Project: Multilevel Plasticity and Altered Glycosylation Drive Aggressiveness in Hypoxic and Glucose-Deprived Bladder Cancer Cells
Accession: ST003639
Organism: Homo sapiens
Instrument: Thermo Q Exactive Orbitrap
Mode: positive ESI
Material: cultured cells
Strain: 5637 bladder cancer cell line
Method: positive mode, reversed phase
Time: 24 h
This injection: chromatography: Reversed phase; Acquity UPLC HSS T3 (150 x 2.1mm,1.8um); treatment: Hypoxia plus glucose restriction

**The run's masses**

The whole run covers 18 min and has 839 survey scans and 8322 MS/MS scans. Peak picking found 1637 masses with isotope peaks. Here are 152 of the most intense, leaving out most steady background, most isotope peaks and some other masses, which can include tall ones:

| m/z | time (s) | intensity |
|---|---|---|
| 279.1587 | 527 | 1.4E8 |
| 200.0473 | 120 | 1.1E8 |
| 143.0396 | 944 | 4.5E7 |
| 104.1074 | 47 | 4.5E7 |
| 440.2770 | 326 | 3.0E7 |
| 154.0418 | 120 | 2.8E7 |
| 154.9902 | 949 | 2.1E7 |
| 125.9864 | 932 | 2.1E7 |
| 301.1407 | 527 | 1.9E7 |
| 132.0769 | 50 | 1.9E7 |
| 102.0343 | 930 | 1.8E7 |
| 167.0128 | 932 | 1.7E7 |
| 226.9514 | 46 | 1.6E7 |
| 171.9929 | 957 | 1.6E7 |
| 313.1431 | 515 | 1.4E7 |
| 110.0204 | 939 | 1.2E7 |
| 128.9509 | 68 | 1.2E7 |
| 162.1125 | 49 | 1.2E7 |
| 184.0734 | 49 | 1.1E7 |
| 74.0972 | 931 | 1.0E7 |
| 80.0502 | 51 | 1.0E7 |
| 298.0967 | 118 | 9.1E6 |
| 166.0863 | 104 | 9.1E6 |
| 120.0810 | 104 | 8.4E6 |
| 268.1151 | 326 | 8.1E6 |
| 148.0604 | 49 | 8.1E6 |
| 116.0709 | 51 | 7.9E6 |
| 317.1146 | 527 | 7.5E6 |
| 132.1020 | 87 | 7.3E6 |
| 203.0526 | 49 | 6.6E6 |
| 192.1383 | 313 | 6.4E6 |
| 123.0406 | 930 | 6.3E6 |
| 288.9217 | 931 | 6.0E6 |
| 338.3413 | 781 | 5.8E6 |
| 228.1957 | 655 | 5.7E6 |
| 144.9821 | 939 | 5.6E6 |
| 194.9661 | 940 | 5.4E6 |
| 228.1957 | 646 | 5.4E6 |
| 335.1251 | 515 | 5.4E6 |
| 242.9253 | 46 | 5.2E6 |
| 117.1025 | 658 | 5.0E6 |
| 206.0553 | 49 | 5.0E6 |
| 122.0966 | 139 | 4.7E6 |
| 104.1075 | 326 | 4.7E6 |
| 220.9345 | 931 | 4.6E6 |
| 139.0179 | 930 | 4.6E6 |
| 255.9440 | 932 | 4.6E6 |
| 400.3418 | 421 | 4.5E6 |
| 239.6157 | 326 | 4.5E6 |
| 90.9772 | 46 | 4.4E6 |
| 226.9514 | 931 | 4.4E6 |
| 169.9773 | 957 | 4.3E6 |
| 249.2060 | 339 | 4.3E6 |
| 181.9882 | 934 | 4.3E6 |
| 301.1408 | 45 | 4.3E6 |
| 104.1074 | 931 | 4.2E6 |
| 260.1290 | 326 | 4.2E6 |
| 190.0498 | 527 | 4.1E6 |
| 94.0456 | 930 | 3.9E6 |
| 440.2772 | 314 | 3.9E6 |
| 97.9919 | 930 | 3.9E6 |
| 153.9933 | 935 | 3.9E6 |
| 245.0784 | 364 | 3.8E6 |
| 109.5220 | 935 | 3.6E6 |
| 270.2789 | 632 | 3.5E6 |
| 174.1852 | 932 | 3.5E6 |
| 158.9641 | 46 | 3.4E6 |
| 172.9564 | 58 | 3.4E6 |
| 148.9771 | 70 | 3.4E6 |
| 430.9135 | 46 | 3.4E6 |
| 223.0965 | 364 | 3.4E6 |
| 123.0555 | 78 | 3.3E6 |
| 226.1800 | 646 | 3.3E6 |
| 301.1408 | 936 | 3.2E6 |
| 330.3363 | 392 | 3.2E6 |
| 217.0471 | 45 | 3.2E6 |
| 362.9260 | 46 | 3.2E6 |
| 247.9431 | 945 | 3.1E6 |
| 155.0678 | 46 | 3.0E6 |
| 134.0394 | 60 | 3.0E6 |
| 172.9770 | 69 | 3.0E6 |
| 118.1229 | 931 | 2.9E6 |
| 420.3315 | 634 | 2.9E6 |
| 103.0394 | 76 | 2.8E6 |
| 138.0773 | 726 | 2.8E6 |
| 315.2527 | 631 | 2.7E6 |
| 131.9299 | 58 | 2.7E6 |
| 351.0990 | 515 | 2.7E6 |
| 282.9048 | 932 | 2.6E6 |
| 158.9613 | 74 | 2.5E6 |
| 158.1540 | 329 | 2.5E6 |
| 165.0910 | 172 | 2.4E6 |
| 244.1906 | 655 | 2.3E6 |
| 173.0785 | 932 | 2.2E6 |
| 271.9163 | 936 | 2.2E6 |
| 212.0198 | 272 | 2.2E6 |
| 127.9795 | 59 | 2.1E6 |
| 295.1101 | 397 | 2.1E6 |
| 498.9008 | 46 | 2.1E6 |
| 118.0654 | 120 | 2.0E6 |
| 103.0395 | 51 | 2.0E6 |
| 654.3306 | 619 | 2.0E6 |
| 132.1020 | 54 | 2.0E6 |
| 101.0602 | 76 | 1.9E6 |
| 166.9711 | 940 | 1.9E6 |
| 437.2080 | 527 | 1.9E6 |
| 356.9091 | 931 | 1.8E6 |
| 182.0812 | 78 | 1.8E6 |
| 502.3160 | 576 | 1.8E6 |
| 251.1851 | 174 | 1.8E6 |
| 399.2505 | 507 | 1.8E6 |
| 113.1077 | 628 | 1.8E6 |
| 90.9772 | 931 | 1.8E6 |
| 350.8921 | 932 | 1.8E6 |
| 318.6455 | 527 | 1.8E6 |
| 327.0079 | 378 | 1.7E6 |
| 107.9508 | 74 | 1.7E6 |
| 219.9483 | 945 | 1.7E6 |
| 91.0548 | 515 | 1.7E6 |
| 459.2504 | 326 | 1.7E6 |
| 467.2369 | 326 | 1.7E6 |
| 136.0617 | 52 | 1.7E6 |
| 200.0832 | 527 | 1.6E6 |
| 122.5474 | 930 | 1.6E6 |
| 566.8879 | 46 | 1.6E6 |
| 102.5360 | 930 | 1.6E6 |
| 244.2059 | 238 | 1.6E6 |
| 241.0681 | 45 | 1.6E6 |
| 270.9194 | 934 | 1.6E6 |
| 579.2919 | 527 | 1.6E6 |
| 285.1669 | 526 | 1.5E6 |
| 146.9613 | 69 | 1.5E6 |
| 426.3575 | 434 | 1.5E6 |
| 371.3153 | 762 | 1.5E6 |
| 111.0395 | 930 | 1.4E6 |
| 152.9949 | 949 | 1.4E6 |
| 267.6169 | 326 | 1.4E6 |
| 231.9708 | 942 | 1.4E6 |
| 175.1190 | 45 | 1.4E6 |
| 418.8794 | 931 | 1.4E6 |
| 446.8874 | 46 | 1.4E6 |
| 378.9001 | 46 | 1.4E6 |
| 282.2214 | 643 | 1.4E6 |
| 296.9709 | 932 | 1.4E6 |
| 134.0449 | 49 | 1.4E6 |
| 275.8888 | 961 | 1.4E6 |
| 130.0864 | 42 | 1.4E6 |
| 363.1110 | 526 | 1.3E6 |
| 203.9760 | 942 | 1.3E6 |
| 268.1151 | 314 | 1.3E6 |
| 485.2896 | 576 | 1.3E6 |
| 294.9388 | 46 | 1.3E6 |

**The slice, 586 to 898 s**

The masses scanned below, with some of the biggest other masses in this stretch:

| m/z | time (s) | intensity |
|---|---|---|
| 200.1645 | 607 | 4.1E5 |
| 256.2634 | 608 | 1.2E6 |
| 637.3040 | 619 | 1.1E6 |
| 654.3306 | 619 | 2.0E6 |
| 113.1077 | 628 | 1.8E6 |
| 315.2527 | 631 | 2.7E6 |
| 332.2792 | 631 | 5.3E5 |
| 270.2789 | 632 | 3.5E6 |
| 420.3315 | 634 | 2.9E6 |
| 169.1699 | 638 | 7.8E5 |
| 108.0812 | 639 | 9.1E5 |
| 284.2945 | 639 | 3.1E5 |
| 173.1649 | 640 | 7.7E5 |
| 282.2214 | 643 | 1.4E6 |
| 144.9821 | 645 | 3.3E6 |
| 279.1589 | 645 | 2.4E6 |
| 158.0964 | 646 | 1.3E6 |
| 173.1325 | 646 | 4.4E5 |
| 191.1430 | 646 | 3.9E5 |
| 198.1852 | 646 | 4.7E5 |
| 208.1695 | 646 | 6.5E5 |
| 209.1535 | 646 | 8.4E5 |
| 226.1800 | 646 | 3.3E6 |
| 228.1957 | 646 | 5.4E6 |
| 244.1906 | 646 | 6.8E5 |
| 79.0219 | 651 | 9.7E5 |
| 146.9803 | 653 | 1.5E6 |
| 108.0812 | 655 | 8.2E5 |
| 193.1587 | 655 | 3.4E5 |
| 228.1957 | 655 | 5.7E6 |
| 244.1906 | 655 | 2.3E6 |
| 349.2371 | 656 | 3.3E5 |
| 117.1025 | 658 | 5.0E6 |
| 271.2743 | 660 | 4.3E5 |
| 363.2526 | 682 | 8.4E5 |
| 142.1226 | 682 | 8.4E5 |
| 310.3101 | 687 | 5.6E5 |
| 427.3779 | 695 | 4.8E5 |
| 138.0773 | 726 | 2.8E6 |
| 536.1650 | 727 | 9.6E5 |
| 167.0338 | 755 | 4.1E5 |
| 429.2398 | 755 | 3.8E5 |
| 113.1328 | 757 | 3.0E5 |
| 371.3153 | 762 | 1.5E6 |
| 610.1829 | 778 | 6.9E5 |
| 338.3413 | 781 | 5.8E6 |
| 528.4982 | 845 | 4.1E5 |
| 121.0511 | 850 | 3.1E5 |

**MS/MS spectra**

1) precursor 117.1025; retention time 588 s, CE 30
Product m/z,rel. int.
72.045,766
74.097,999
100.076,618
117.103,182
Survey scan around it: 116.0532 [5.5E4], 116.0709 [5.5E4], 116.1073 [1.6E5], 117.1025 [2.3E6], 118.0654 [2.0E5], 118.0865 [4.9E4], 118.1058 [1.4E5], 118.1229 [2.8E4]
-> [M+H]+ of C5H12N2O, probably 1,1-diethylurea, CCN(CC)C(N)=O. Estimated probability 0.75.
Annotated peaks: m/z 117.103 C5H13N2O+ precursor; m/z 100.076 C5H10NO+ (NH3 lost); m/z 74.097 C4H12N+ (HNCO lost); m/z 72.045 C3H6NO+ (C2H7N lost)
Candidates for C5H12N2O [M+H]+, with the chance of each: 1,1-diethylurea, CCN(CC)C(N)=O: 75%; other: 25%

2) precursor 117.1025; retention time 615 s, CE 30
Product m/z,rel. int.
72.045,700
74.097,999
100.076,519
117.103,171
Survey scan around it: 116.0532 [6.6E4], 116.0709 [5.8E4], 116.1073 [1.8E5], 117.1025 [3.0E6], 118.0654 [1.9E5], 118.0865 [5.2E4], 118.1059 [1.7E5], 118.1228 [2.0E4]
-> [M+H]+ of C5H12N2O, probably 1,1-diethylurea, CCN(CC)C(N)=O. Estimated probability 0.75.
Annotated peaks: m/z 117.103 C5H13N2O+ precursor; m/z 100.076 C5H10NO+ (NH3 lost); m/z 74.097 C4H12N+ (HNCO lost); m/z 72.045 C3H6NO+ (C2H7N lost)
Candidates for C5H12N2O [M+H]+, with the chance of each: 1,1-diethylurea, CCN(CC)C(N)=O: 75%; other: 25%

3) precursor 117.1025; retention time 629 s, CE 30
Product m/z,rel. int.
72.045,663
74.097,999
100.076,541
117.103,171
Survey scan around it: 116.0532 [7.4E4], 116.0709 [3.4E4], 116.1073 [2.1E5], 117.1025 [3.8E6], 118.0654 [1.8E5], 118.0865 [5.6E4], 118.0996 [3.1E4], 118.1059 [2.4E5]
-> [M+H]+ of C5H12N2O, probably 1,1-diethylurea, CCN(CC)C(N)=O. Estimated probability 0.75.
Annotated peaks: m/z 117.103 C5H13N2O+ precursor; m/z 100.076 C5H10NO+ (NH3 lost); m/z 74.097 C4H12N+ (HNCO lost); m/z 72.045 C3H6NO+ (C2H7N lost)
Candidates for C5H12N2O [M+H]+, with the chance of each: 1,1-diethylurea, CCN(CC)C(N)=O: 75%; other: 25%

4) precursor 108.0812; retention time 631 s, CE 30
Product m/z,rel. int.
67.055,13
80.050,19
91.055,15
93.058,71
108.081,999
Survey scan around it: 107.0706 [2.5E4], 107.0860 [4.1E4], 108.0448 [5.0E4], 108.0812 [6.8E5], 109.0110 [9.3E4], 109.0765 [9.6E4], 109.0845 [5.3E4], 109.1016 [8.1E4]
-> Likely formula C7H9N ([M+H]+, ion C7H10N+). Estimated probability 0.88.
Annotated peaks: m/z 108.081 C7H10N+ precursor; m/z 93.058 C6H7N+•; m/z 91.055 C7H7+ (NH3 lost); m/z 80.050 C5H6N+ (C2H4 lost); m/z 67.055 C5H7+ (C2H3N lost)
Candidates for C7H9N [M+H]+, with the chance of each: 3-ethylpyridine, CCc1cccnc1: 37%; N-Methylaniline, CNc1ccccc1: 6%; 4-Methylaniline, Cc1ccc(N)cc1: 5%; other: 52%

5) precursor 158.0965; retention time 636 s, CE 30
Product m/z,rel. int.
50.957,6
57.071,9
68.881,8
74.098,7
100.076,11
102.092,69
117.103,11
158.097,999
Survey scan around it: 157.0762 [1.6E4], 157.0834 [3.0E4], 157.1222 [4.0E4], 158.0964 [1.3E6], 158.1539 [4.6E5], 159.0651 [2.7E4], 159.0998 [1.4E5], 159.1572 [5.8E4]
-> Ion formula probably C11H12N+. A better scan would help confirm this.

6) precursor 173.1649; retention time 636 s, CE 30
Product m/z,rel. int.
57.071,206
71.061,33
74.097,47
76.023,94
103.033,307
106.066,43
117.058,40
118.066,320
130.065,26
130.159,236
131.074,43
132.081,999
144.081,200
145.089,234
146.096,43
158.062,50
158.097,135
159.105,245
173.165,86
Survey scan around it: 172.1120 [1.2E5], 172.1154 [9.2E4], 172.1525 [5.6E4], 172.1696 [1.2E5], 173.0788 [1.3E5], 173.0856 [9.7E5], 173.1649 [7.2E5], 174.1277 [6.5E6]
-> Ion formula probably C9H21N2O+. This spectrum alone may not be enough to confirm it. Some main peaks are unassigned, so the spectrum may be mixed. The spectrum may be mixed.

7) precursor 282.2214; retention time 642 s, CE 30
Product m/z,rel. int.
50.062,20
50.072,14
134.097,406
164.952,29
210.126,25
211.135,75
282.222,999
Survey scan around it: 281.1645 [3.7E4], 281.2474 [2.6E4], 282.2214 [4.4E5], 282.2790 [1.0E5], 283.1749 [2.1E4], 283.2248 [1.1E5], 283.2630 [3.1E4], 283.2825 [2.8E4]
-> [M+H]+ of C20H27N; best candidate, uncertain: N-phenyl-4-(2,4,4-trimethylpentan-2-yl)aniline, CC(C)(C)CC(C)(C)c1ccc(Nc2ccccc2)cc1. Estimated probability 0.56. Class: Benzene and substituted derivatives.
Annotated peaks: m/z 282.222 C20H28N+ precursor; m/z 211.135 C15H17N+•; m/z 134.097 C9H12N+
Candidates for C20H27N [M+H]+, with the chance of each: N-phenyl-4-(2,4,4-trimethylpentan-2-yl)aniline, CC(C)(C)CC(C)(C)c1ccc(Nc2ccccc2)cc1: 56%; DBDPA, CC(C)(C)c1ccc(Nc2ccc(C(C)(C)C)cc2)cc1: 10%; 4-(2-methylheptan-2-yl)-N-phenylaniline, CCCCCC(C)(C)c1ccc(Nc2ccccc2)cc1: 6%; other: 28%

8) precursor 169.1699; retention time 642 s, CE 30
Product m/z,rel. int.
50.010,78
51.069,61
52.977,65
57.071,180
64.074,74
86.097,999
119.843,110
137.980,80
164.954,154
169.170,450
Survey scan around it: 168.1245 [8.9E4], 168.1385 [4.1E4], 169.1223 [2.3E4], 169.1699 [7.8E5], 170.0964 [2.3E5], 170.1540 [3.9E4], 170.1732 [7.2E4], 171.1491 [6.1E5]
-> Composition C10H21N2+; not identified further. A better scan would help confirm this. Estimated probability 0.97.
Annotated peaks: m/z 169.170 C10H21N2+ precursor; m/z 86.097 C5H12N+ (C5H9N lost); m/z 57.071 C4H9+

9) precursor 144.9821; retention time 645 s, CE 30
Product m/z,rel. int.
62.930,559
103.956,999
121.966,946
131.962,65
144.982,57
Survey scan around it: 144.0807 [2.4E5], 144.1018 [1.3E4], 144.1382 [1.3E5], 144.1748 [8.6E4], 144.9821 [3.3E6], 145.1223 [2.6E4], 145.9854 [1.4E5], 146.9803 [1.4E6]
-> Reads as inorganic or metal-containing ion. Estimated probability 0.80.

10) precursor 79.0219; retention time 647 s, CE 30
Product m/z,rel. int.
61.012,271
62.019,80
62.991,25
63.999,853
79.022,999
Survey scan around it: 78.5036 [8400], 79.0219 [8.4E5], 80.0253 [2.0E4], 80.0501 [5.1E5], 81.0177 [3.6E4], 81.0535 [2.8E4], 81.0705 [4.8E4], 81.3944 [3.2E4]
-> Ion formula probably C2H7OS+. Estimated probability 0.90.
Annotated peaks: m/z 79.022 C2H7OS+ precursor; m/z 61.012 C2H5S+ (H2O lost)
Candidates for C2H6OS [M+H]+, with the chance of each: Dimethyl sulfoxide, C[S+](C)[O-]: 41%; 2-Mercaptoethanol, OCCS: 4%; other: 55%

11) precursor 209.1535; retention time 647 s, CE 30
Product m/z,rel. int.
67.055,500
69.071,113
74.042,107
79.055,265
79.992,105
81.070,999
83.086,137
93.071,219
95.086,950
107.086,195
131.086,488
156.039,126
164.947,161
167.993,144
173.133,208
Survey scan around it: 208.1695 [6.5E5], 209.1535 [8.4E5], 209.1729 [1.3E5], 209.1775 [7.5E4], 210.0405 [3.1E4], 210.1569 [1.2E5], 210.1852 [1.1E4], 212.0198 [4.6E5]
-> Composition C13H21O2+; not identified further. Estimated probability 1.00.
Annotated peaks: m/z 173.133 C13H17+ (2 H2O lost); m/z 131.086 C10H11+; m/z 107.086 C8H11+; m/z 95.086 C7H11+; m/z 93.071 C7H9+; m/z 83.086 C6H11+; m/z 81.070 C6H9+; m/z 79.055 C6H7+; m/z 69.071 C5H9+; m/z 67.055 C5H7+

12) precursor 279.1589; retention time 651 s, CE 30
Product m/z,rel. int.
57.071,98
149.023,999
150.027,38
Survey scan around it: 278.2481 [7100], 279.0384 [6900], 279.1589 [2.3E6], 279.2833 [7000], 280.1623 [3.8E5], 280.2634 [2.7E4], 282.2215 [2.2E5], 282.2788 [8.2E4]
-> [M+H]+ of C16H22O4; a weak lead is Dibutyl phthalate, CCCCOC(=O)c1ccccc1C(=O)OCCCC or something close to it. Estimated probability 0.68.
Annotated peaks: m/z 149.023 C8H5O3+; m/z 57.071 C4H9+

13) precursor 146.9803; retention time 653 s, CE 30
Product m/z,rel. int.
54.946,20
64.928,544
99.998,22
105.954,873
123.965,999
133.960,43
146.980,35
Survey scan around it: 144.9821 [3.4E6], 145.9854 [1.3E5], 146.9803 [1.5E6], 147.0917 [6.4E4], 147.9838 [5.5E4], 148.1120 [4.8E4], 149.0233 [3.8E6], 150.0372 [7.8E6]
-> Reads as inorganic or metal-containing ion. Estimated probability 0.80.

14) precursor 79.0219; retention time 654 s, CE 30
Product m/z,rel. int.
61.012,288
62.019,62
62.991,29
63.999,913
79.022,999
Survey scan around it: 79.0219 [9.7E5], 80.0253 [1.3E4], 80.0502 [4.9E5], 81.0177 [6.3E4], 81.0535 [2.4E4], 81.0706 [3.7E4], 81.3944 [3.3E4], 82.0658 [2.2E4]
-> Ion formula probably C2H7OS+. Estimated probability 0.90.
Annotated peaks: m/z 79.022 C2H7OS+ precursor; m/z 61.012 C2H5S+ (H2O lost)
Candidates for C2H6OS [M+H]+, with the chance of each: Dimethyl sulfoxide, C[S+](C)[O-]: 41%; 2-Mercaptoethanol, OCCS: 4%; other: 55%

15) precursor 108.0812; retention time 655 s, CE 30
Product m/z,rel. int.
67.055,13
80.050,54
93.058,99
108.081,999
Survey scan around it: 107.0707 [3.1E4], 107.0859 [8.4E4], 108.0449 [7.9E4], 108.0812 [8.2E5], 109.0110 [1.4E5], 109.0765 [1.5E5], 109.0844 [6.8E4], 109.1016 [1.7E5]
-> Likely formula C7H9N ([M+H]+, ion C7H10N+). Estimated probability 0.88.
Annotated peaks: m/z 108.081 C7H10N+ precursor; m/z 93.058 C6H7N+•; m/z 80.050 C5H6N+ (C2H4 lost); m/z 67.055 C5H7+ (C2H3N lost)
Candidates for C7H9N [M+H]+, with the chance of each: 3-ethylpyridine, CCc1cccnc1: 37%; N-Methylaniline, CNc1ccccc1: 6%; 4-Methylaniline, Cc1ccc(N)cc1: 5%; other: 52%

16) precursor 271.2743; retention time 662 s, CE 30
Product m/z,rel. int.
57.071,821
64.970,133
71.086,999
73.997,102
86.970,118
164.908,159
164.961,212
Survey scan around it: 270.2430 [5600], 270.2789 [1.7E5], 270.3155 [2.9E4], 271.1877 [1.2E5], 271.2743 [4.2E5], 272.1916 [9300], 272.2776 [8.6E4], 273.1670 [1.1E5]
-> Likely formula C16H34N2O ([M+H]+, ion C16H35N2O+). Estimated probability 0.91. Class: Organonitrogen compounds.
Annotated peaks: m/z 71.086 C5H11+; m/z 57.071 C4H9+
Candidates for C16H34N2O [M+H]+, with the chance of each: N,N-dioctylnitrous amide, CCCCCCCCN(CCCCCCCC)N=O: 39%; N,N-bis(2-ethylhexyl)nitrous amide, CCCCC(CC)CN(CC(CC)CCCC)N=O: 11%; other: 50%

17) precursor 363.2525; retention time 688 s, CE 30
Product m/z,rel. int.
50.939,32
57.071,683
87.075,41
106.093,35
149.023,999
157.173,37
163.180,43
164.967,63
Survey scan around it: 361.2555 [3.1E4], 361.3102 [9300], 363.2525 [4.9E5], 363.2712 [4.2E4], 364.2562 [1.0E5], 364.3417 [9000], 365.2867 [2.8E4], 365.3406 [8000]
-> Composition C22H35O4+; not identified further. Estimated probability 0.99.
Annotated peaks: m/z 149.023 C8H5O3+; m/z 57.071 C4H9+
Candidates for C22H34O4 [M+H]+, with the chance of each: Diheptyl phthalate, CCCCCCCOC(=O)c1ccccc1C(=O)OCCCCCCC: 14%; Diisoheptyl phthalate, CC(C)CCCCOC(=O)c1ccccc1C(=O)OCCCCC(C)C: 12%; 2-(12-methyltridecoxycarbonyl)benzoic acid, CC(C)CCCCCCCCCCCOC(=O)c1ccccc1C(=O)O: 5%; other: 69%

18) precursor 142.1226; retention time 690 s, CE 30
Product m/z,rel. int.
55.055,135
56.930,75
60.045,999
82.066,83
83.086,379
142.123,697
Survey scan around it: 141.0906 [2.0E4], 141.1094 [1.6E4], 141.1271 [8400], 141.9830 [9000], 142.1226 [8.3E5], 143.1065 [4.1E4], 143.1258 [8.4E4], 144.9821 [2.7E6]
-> Likely formula C8H15NO ([M+H]+, ion C8H16NO+). Estimated probability 0.91.
Annotated peaks: m/z 142.123 C8H16NO+ precursor; m/z 83.086 C6H11+ (C2H5NO lost); m/z 82.066 C5H8N+ (C3H8O lost); m/z 60.045 C2H6NO+ (C6H10 lost); m/z 55.055 C4H7+ (C4H9NO lost)
Candidates for C8H15NO [M+H]+, with the chance of each: N-Cyclohexylacetamide, CC(=O)NC1CCCCC1: 47%; other: 53%

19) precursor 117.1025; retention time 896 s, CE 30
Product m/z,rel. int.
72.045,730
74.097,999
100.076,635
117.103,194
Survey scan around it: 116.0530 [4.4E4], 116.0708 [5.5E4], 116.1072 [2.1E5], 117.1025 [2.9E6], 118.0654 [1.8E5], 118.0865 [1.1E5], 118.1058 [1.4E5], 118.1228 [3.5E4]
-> [M+H]+ of C5H12N2O, probably 1,1-diethylurea, CCN(CC)C(N)=O. Estimated probability 0.75. Class: Organic carbonic acids and derivatives.
Annotated peaks: m/z 117.103 C5H13N2O+ precursor; m/z 100.076 C5H10NO+ (NH3 lost); m/z 74.097 C4H12N+ (HNCO lost); m/z 72.045 C3H6NO+ (C2H7N lost)
Candidates for C5H12N2O [M+H]+, with the chance of each: 1,1-diethylurea, CCN(CC)C(N)=O: 75%; other: 25%

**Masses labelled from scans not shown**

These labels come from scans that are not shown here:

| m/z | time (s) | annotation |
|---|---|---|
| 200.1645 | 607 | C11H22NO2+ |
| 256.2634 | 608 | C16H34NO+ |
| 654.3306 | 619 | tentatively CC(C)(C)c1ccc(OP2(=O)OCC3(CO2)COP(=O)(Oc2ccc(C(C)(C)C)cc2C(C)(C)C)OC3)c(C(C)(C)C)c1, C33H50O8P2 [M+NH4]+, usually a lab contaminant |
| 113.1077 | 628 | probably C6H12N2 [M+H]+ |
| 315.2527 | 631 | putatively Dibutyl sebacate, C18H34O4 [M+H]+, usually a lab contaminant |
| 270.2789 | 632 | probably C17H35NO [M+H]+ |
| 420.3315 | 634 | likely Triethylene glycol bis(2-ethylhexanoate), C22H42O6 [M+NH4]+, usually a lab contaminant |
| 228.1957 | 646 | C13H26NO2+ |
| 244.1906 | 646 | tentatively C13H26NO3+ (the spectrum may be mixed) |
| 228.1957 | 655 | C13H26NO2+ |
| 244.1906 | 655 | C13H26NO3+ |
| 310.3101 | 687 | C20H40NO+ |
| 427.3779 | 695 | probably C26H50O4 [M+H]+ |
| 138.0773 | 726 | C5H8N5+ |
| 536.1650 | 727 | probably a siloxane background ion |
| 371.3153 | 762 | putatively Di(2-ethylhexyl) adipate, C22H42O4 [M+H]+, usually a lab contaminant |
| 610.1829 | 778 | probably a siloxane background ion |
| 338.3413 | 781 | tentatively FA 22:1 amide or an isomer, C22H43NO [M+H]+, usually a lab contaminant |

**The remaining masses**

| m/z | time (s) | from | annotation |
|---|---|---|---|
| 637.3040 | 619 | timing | probably [M+H]+ of the molecule that gives 654.3306 (C33H50O8P2), usually a lab contaminant |
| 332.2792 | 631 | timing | probably [M+NH4]+ of the molecule that gives 315.2527 (putatively Dibutyl sebacate), usually a lab contaminant |
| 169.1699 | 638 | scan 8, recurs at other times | probably C10H21N2+ (perhaps background, or a peak's tail) |
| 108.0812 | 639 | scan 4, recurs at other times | probably C7H9N [M+H]+ (perhaps background, or a peak's tail) |
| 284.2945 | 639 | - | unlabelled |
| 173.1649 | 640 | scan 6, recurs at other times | tentatively C9H21N2O+ (the spectrum may be mixed) (perhaps background, or a peak's tail) |
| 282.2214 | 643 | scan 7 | tentatively N-phenyl-4-(2,4,4-trimethylpentan-2-yl)aniline, C20H27N [M+H]+, usually a lab contaminant |
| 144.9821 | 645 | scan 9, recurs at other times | probably an inorganic or metal-containing ion (perhaps background, or a peak's tail) |
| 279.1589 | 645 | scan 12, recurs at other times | tentatively Dibutyl phthalate or an isomer, C16H22O4 [M+H]+, usually a lab contaminant (perhaps background, or a peak's tail) |
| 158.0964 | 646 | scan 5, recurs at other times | tentatively C11H12N+ (perhaps background, or a peak's tail) |
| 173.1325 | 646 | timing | probably [M+H-2H2O]+ of the molecule that gives 209.1535 (C13H20O2) |
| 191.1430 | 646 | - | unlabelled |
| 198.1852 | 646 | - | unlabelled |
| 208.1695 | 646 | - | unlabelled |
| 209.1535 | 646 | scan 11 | C13H21O2+, which with 226.1800 and 173.1325 fits [M+H]+ of C13H20O2 |
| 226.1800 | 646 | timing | probably [M+NH4]+ of the molecule that gives 209.1535 (C13H20O2) |
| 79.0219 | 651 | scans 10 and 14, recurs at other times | tentatively C2H7OS+ (perhaps background, or a peak's tail) |
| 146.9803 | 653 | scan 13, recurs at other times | probably an inorganic or metal-containing ion (perhaps background, or a peak's tail) |
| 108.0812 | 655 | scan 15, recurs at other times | probably C7H9N [M+H]+ (perhaps background, or a peak's tail) |
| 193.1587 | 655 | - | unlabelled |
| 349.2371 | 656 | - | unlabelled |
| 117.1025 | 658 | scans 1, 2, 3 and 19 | likely 1,1-diethylurea, C5H12N2O [M+H]+, usually a lab contaminant |
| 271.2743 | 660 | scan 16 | probably C16H34N2O [M+H]+ |
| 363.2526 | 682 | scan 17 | C22H35O4+ |
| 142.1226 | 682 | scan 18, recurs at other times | probably C8H15NO [M+H]+ (perhaps background, or a peak's tail) |
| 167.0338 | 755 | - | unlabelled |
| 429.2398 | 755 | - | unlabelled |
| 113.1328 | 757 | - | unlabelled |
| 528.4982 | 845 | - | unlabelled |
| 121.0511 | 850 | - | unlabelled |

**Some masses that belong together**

- At 619 s, 2 masses probably come from one molecule, tentatively CC(C)(C)c1ccc(OP2(=O)OCC3(CO2)COP(=O)(Oc2ccc(C(C)(C)C)cc2C(C)(C)C)OC3)c(C(C)(C)C)c1 (C33H50O8P2), usually a lab contaminant: 654.3306 [M+NH4]+ and 637.3040 [M+H]+.
- At 631 s, 2 masses probably come from one molecule, putatively Dibutyl sebacate (C18H34O4), usually a lab contaminant: 315.2527 [M+H]+ and 332.2792 [M+NH4]+.
- At 646 s, 3 masses probably come from one molecule, C13H20O2: 209.1535 [M+H]+, 226.1800 [M+NH4]+ and 173.1325 [M+H-2H2O]+.